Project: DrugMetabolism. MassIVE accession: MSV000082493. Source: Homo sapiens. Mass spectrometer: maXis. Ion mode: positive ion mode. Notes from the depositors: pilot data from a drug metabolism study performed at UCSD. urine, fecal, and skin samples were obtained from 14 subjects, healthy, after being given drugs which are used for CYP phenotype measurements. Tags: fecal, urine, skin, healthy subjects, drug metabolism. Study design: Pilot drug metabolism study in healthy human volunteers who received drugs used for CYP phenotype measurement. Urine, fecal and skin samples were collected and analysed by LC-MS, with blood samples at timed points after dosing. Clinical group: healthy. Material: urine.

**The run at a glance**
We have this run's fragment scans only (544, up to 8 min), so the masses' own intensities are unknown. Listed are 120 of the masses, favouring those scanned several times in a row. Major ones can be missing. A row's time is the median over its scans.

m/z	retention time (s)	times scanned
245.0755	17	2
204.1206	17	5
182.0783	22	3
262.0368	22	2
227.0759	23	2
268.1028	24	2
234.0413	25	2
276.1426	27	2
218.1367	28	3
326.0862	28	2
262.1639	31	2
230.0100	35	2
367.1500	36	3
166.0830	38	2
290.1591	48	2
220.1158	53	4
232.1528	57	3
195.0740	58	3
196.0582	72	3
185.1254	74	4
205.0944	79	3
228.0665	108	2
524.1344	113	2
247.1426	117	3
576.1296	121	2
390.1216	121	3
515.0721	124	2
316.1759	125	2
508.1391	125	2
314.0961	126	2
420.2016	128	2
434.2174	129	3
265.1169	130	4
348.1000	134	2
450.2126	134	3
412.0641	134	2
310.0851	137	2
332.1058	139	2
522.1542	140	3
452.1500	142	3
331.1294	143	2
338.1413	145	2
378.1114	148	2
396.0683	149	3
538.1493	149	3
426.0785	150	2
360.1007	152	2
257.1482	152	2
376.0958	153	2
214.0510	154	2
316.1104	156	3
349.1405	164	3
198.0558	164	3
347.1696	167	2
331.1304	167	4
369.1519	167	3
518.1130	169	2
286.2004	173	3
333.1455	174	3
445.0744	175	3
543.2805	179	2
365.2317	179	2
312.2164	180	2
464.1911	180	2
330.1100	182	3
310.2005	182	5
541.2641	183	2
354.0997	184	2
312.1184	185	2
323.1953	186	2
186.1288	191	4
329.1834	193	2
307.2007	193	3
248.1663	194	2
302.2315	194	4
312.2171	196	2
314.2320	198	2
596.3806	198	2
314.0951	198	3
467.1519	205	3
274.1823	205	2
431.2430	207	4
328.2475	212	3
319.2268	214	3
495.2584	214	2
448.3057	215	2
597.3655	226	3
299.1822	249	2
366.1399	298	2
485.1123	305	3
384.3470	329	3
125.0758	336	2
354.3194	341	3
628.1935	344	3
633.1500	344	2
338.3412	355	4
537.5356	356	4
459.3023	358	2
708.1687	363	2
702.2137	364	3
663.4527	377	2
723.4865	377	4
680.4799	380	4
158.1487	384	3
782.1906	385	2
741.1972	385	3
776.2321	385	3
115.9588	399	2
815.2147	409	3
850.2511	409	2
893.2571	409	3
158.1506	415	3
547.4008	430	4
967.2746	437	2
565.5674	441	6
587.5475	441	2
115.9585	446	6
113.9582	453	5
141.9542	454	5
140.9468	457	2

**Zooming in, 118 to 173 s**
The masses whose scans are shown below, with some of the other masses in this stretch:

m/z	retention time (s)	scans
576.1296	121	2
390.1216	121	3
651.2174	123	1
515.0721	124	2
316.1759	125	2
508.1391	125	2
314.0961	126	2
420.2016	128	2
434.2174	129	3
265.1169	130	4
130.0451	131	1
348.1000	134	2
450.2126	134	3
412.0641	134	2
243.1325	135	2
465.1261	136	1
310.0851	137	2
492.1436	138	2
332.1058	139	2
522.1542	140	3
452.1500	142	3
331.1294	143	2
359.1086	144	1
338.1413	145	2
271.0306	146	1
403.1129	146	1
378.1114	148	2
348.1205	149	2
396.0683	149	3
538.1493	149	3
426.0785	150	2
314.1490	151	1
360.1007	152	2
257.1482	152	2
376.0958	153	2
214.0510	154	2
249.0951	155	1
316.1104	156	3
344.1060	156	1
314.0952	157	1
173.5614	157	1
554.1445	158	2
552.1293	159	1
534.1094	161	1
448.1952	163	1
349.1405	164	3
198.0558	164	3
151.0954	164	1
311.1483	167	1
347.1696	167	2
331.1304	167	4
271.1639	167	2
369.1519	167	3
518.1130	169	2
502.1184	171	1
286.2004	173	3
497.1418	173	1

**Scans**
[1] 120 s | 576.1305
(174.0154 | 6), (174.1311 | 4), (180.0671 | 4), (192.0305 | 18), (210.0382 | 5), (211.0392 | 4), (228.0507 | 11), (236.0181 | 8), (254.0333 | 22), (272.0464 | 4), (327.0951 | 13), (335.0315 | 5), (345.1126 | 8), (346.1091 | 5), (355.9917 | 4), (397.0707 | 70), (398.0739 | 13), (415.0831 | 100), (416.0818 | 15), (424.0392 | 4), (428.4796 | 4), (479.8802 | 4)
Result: Ranked ion formulas (unconfirmed): C30H26NO9S+ 0.12.

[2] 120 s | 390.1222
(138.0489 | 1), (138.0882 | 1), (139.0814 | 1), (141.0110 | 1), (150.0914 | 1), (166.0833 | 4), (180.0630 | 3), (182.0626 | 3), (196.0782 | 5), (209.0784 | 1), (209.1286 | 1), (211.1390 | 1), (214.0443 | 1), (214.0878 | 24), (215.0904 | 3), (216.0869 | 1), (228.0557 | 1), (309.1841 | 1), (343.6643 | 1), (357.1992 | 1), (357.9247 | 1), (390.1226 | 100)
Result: Ion C16H24NO8S+, likely [M]+ of C16H24NO8S; structure open. This scan alone may not settle the call.
Ranked candidates for C16H24NO8S [M]+:
  COc1cc(C=CC(=O)OCC[N+](C)(C)C)cc(OC)c1OS(=O)(=O)O (in silico) 12%
  something else 88%
Peak assignments:
  180.0630 C9H10NO3+
  182.0626 C9H12NOS+
  196.0782 C10H14NOS+
  209.0784 C11H13O4+
  214.0878 C10H16NO2S+
  216.0869 C9H14NO5+
  390.1226 C16H24NO8S+ (precursor)

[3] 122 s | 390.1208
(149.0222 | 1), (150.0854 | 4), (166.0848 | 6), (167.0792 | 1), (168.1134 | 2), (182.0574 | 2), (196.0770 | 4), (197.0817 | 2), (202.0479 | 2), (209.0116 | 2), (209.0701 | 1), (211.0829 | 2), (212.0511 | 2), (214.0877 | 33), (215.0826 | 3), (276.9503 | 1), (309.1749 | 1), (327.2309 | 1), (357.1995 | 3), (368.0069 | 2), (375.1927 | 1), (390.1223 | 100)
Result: Ion C16H24NO8S+, likely [M]+ of C16H24NO8S; structure open. This scan alone may not settle the call.
Ranked candidates for C16H24NO8S [M]+:
  COc1cc(C=CC(=O)OCC[N+](C)(C)C)cc(OC)c1OS(=O)(=O)O (in silico) 12%
  something else 88%
Peak assignments:
  166.0848 C9H12NO2+
  196.0770 C10H14NOS+
  202.0479 C11H8NO3+
  209.0116 C6H9O6S+
  212.0511 C13H10NS+
  214.0877 C10H16NO2S+
  390.1223 C16H24NO8S+ (precursor)

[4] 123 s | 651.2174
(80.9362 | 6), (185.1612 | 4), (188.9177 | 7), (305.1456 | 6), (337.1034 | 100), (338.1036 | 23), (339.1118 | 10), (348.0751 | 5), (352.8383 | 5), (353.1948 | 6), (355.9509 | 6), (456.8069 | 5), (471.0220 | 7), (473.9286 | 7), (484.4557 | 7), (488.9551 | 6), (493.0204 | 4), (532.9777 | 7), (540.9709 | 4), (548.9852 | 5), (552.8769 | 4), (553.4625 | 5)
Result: Ion formula C36H36NaO10+; adduct and structure open. This scan alone may not settle the call.

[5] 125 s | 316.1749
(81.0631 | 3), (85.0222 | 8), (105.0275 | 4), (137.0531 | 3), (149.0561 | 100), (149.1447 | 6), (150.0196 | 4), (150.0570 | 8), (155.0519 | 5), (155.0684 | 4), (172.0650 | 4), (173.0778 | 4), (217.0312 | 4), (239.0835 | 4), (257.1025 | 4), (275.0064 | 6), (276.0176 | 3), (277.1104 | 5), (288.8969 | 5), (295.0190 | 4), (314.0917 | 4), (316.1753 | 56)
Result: Tentative composition C15H26NO6+. Some main peaks are unassigned, so the spectrum may be mixed.

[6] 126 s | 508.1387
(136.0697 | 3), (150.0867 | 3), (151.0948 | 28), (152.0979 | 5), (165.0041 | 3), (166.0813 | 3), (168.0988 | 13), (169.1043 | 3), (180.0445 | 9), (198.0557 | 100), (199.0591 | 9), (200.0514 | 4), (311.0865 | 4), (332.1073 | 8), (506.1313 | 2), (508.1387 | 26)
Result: Tentative composition C22H26N3O9S+.
Ranked candidates for C22H25N3O9S [M+H]+:
  COc1c(C)cnc(CS(=O)c2nc3ccc(OC4OC(C(=O)O)C(O)C(O)C4O)cc3[nH]2)c1C (in silico) 14%
  something else 86%
Peak assignments:
  151.0948 C6H15O4+
  168.0988 C4H14N3O4+

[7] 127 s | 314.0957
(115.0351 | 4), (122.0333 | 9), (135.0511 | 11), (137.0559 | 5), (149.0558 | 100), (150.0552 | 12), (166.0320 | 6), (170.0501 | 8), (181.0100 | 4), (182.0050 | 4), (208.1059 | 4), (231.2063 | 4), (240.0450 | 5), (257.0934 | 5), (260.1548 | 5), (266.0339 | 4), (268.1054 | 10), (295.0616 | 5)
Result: Tentative composition C16H16N3O2S+. Another ion of the same compound would help confirm this. Some main peaks are unassigned, so the spectrum may be mixed.

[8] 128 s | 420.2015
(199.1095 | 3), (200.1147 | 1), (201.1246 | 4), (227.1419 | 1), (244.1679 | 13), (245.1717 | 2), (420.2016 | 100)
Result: [M+H]+ of C22H29NO7; a weak lead is O=C(O)C1OC(Oc2ccc3c(c2)C24CCCCC2C(C3)NCC4)C(O)C(O)C1O or something close to it. Class: Morphinans.
Peak assignments:
  199.1095 C14H15O+
  201.1246 C14H17O+
  227.1419 C16H19O+
  244.1679 C16H22NO+
  420.2016 C22H30NO7+ (precursor)

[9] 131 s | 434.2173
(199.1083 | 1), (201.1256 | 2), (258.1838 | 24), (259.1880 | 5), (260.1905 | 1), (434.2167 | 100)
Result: [M+H]+ of C23H31NO7; a weak lead is dextrorphan O-glucuronide, CN1CCC23CCCCC2C1Cc1ccc(OC2OC(C(=O)O)C(O)C(O)C2O)cc13 or something close to it.
Peak assignments:
  201.1256 C14H17O+
  258.1838 C17H24NO+
  434.2167 C23H32NO7+ (precursor)

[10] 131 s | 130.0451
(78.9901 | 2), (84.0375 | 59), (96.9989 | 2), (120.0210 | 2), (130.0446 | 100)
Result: Tentative composition C6H6F2N+. This scan alone may not settle the call.

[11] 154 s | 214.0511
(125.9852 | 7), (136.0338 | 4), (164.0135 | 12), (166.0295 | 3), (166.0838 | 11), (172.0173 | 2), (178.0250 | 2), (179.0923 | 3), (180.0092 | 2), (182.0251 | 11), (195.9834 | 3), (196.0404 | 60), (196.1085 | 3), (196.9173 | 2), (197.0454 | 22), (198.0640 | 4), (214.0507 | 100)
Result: Ion C9H12NO3S+, likely [M+H]+ of C9H11NO3S; structure open. This scan alone may not settle the call.
Ranked candidates for C9H11NO3S [M+H]+:
  COc1cc2c(cc1OC)S(=O)CN2 (in silico) 16%
  something else 84%
Peak assignments:
  166.0838 C9H12NO2+ loss of OS
  182.0251 C8H8NO2S+ loss of CH4O
  196.0404 C9H10NO2S+ loss of H2O
  214.0507 C9H12NO3S+ (precursor)

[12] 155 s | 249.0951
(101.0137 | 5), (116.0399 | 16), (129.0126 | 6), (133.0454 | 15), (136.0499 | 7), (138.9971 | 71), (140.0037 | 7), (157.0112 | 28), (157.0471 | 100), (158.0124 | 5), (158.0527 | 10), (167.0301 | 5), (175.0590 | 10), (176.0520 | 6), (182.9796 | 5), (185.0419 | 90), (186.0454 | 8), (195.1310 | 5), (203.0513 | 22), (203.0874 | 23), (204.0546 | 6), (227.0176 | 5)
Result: Ion C10H17O7+, likely [M+H]+ of C10H16O7; structure open. This scan alone may not settle the call.
Ranked candidates for C10H16O7 [M+H]+:
  CCOC(=O)CC(O)(CC(=O)OCC)C(=O)O 19%
  5-ethoxy-3-ethoxycarbonyl-3-hydroxy-5-oxopentanoic acid, CCOC(=O)CC(O)(CC(=O)O)C(=O)OCC 10%
  2-ethoxy-2-(2-ethoxy-2-oxoethyl)butanedioic acid, CCOC(=O)CC(CC(=O)O)(OCC)C(=O)O 3%
  something else 68%
Peak assignments:
  157.0471 C7H9O4+ loss of C3H8O3
  175.0590 C7H11O5+ loss of C3H6O2
  185.0419 C8H9O5+

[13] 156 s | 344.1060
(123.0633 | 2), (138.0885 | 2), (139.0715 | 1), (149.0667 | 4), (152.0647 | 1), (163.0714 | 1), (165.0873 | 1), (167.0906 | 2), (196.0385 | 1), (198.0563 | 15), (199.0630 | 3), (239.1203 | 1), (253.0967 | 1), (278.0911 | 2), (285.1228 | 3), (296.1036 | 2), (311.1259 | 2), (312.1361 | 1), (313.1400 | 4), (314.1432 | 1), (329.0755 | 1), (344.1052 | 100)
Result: Tentative composition C17H18N3O3S+.
Peak assignments:
  198.0563 C9H12NO2S+
  278.0911 C16H12N3O2+
  285.1228 C16H17N2O3+ loss of CHNS
  312.1361 C17H18N3O3+ loss of S
  344.1052 C17H18N3O3S+ (precursor)

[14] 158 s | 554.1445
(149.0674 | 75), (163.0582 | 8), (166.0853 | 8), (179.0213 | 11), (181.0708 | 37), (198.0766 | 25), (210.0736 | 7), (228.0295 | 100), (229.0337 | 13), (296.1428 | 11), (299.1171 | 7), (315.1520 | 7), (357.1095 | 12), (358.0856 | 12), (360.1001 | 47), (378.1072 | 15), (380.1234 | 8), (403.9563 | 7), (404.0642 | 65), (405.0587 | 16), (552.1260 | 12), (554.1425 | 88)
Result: Tentative composition C23H28N3O11S+.
Peak assignments:
  166.0853 C9H12NO2+
  181.0708 C6H13O6+
  210.0736 C10H12NO4+
  554.1425 C23H28N3O11S+ (precursor)

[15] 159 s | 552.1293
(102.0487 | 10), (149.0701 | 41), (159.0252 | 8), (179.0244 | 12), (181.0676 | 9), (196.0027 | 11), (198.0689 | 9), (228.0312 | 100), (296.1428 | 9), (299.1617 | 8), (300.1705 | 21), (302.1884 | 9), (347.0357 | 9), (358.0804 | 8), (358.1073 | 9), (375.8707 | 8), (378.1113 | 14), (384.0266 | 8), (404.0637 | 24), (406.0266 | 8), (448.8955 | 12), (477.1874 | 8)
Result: Tentative composition C23H26N3O11S+. This scan alone may not settle the call.
Peak assignments:
  149.0701 C8H9N2O+
  181.0676 C10H13OS+
  198.0689 C8H12N3OS+
  228.0312 C9H10NO4S+
  302.1884 C22H24N+
  384.0266 C13H10N3O11+

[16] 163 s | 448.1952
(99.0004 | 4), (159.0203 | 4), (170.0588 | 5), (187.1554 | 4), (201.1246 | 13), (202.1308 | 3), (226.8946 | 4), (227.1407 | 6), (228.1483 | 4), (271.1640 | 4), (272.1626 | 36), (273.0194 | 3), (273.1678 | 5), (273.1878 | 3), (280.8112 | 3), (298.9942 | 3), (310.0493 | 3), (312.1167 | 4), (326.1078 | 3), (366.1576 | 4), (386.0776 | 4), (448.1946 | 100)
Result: Ion C23H30NO8+, likely [M+H]+ of C23H29NO8; structure open. This scan alone may not settle the call.
Peak assignments:
  170.0588 C11H8NO+
  201.1246 C14H17O+
  227.1407 C16H19O+
  272.1626 C17H22NO2+
  448.1946 C23H30NO8+ (precursor)

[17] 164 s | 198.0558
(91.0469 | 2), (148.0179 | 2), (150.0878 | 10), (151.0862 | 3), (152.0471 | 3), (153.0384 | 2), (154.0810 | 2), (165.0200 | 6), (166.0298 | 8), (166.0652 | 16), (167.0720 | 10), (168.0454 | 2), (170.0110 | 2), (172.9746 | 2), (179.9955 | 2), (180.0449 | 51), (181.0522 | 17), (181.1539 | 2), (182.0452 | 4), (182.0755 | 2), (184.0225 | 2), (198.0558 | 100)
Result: Tentative composition C9H12NO2S+. This scan alone may not settle the call.

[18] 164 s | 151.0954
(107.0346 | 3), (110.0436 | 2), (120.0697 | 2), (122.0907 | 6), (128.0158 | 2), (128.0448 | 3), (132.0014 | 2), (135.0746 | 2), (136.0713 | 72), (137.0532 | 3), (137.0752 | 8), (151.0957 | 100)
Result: Tentative composition C6H15O4+. This scan alone may not settle the call.
Ranked candidates for C6H14O4 [M+H]+:
  Triethylene glycol, OCCOCCOCCO 9%
  4-(hydroxymethyl)pentane-1,2,5-triol, OCC(O)CC(CO)CO 3%
  something else 88%
Peak assignments:
  107.0346 C3H7O4+ loss of C3H8
  151.0957 C6H15O4+ (precursor)

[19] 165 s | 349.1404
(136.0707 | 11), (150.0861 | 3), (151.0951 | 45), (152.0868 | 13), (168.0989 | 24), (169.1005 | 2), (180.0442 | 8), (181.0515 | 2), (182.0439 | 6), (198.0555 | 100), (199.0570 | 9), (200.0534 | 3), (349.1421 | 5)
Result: Tentative composition C20H22NaO4+. Another ion of the same compound would help confirm this. Some main peaks are unassigned, so the spectrum may be mixed.

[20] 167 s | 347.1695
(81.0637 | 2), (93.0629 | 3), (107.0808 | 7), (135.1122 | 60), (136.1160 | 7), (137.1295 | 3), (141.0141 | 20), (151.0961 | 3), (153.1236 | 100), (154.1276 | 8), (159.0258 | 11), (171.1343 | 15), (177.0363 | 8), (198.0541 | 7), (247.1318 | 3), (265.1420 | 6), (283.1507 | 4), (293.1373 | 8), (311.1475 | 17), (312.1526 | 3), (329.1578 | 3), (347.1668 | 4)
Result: Tentative composition C16H27O8+. This scan alone may not settle the call. Some main peaks are unassigned, so the spectrum may be mixed.

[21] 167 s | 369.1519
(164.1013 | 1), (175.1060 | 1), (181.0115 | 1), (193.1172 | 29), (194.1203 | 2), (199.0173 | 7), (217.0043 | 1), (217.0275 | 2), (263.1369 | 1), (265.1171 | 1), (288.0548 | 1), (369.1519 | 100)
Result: Ion formula C16H26NaO8+; adduct and structure open. This scan alone may not settle the call.
Peak assignments:
  193.1172 C10H18NaO2+
  369.1519 C16H26NaO8+ (precursor)

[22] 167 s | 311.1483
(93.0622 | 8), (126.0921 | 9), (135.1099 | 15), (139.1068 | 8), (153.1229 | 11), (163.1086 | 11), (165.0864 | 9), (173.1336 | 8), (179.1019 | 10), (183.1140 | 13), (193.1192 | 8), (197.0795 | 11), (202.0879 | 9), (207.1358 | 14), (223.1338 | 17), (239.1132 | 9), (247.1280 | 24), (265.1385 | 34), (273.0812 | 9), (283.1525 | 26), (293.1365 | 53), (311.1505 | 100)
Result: Tentative composition C16H23O6+. This scan alone may not settle the call.

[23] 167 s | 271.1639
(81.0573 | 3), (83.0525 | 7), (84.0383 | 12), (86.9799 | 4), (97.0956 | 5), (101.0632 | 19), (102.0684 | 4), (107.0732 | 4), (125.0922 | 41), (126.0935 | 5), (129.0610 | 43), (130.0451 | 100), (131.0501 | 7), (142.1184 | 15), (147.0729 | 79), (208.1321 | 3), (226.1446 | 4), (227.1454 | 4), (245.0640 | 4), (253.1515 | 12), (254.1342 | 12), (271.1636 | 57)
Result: Tentative composition C13H23N2O4+. This scan alone may not settle the call. Some main peaks are unassigned, so the spectrum may be mixed.

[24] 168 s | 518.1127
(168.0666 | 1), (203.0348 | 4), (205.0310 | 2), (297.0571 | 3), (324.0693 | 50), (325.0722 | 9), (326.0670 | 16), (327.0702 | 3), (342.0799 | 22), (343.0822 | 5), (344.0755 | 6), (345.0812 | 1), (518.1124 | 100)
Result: [M+H]+ of C24H21ClFN3O7; a weak lead is 1-hydroxymidazolam beta-glucuronide, O=C(O)C1OC(OCc2ncc3n2-c2ccc(Cl)cc2C(c2ccccc2F)=NC3)C(O)C(O)C1O or something close to it. Class: Benzodiazepines.
Peak assignments:
  324.0693 C18H12ClFN3+
  342.0799 C18H14ClFN3O+
  518.1124 C24H22ClFN3O7+ (precursor)

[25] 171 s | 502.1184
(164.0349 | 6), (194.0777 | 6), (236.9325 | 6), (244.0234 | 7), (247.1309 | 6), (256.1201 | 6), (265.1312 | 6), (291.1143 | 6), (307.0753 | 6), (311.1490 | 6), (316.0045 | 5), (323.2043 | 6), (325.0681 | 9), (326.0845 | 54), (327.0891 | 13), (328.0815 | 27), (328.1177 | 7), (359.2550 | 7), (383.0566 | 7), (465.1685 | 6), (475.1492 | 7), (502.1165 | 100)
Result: Tentatively Cc1n2c(c[n+]1C1OC(C(=O)[O-])C(O)C(O)C1O)CN=C(c1ccccc1F)c1cc(Cl)ccc1-2 (C24H21ClFN3O6, [M+H]+). This scan alone may not settle the call.
Ranked candidates for C24H21ClFN3O6 [M+H]+:
  Cc1n2c(c[n+]1C1OC(C(=O)[O-])C(O)C(O)C1O)CN=C(c1ccccc1F)c1cc(Cl)ccc1-2 63%
  something else 37%
Peak assignments:
  325.0681 C18H13O6+
  326.0845 C18H14ClFN3+
  502.1165 C24H22ClFN3O6+ (precursor)

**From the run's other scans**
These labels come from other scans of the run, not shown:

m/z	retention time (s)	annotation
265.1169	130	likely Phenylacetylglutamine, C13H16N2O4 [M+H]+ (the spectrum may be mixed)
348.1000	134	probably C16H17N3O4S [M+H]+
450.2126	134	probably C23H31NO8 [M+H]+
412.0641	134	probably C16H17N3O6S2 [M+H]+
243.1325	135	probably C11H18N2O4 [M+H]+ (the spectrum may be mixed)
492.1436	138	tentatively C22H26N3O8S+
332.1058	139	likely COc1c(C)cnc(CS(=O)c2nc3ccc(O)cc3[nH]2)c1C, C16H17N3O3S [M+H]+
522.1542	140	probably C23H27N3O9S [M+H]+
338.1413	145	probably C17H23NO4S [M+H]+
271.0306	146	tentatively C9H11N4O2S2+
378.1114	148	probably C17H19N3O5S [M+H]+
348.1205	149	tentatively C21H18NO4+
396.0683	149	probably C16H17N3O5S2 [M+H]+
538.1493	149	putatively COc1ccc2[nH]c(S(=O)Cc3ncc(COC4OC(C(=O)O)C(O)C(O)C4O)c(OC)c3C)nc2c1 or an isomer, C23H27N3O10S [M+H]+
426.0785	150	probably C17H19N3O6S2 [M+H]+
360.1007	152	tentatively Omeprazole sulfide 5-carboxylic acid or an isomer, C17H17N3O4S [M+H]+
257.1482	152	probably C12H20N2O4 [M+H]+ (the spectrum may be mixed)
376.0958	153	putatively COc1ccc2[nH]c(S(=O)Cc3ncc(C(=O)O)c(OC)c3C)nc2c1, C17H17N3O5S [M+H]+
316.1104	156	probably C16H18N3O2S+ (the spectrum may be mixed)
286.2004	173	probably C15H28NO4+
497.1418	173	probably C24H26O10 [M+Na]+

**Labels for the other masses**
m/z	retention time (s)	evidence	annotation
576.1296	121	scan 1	no label
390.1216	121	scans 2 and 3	probably C16H24NO8S [M]+
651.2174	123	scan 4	probably C36H36NaO10+
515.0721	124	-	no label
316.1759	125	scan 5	tentatively C15H26NO6+ (the spectrum may be mixed)
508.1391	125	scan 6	tentatively C22H26N3O9S+
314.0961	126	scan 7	tentatively C16H16N3O2S+ (the spectrum may be mixed)
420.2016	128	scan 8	tentatively O=C(O)C1OC(Oc2ccc3c(c2)C24CCCCC2C(C3)NCC4)C(O)C(O)C1O or an isomer, C22H29NO7 [M+H]+
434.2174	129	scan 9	tentatively dextrorphan O-glucuronide or an isomer, C23H31NO7 [M+H]+
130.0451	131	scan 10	tentatively C6H6F2N+
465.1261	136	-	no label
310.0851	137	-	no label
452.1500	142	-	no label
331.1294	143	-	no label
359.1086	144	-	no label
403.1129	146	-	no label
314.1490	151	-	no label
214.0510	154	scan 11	probably C9H11NO3S [M+H]+
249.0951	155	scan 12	probably C10H16O7 [M+H]+
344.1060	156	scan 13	tentatively C17H18N3O3S+
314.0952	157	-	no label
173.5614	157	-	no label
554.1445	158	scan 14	tentatively C23H28N3O11S+
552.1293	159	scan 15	tentatively C23H26N3O11S+
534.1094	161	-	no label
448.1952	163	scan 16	probably C23H29NO8 [M+H]+
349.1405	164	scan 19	tentatively C20H22NaO4+ (the spectrum may be mixed)
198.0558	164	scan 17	tentatively C9H12NO2S+
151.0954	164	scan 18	tentatively C6H15O4+
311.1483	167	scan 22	tentatively C16H23O6+
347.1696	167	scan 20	tentatively C16H27O8+ (the spectrum may be mixed)
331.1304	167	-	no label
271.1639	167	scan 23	tentatively C13H23N2O4+ (the spectrum may be mixed)
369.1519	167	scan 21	probably C16H26NaO8+
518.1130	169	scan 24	tentatively 1-hydroxymidazolam beta-glucuronide or an isomer, C24H21ClFN3O7 [M+H]+
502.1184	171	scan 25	tentatively Cc1n2c(c[n+]1C1OC(C(=O)[O-])C(O)C(O)C1O)CN=C(c1ccccc1F)c1cc(Cl)ccc1-2, C24H21ClFN3O6 [M+H]+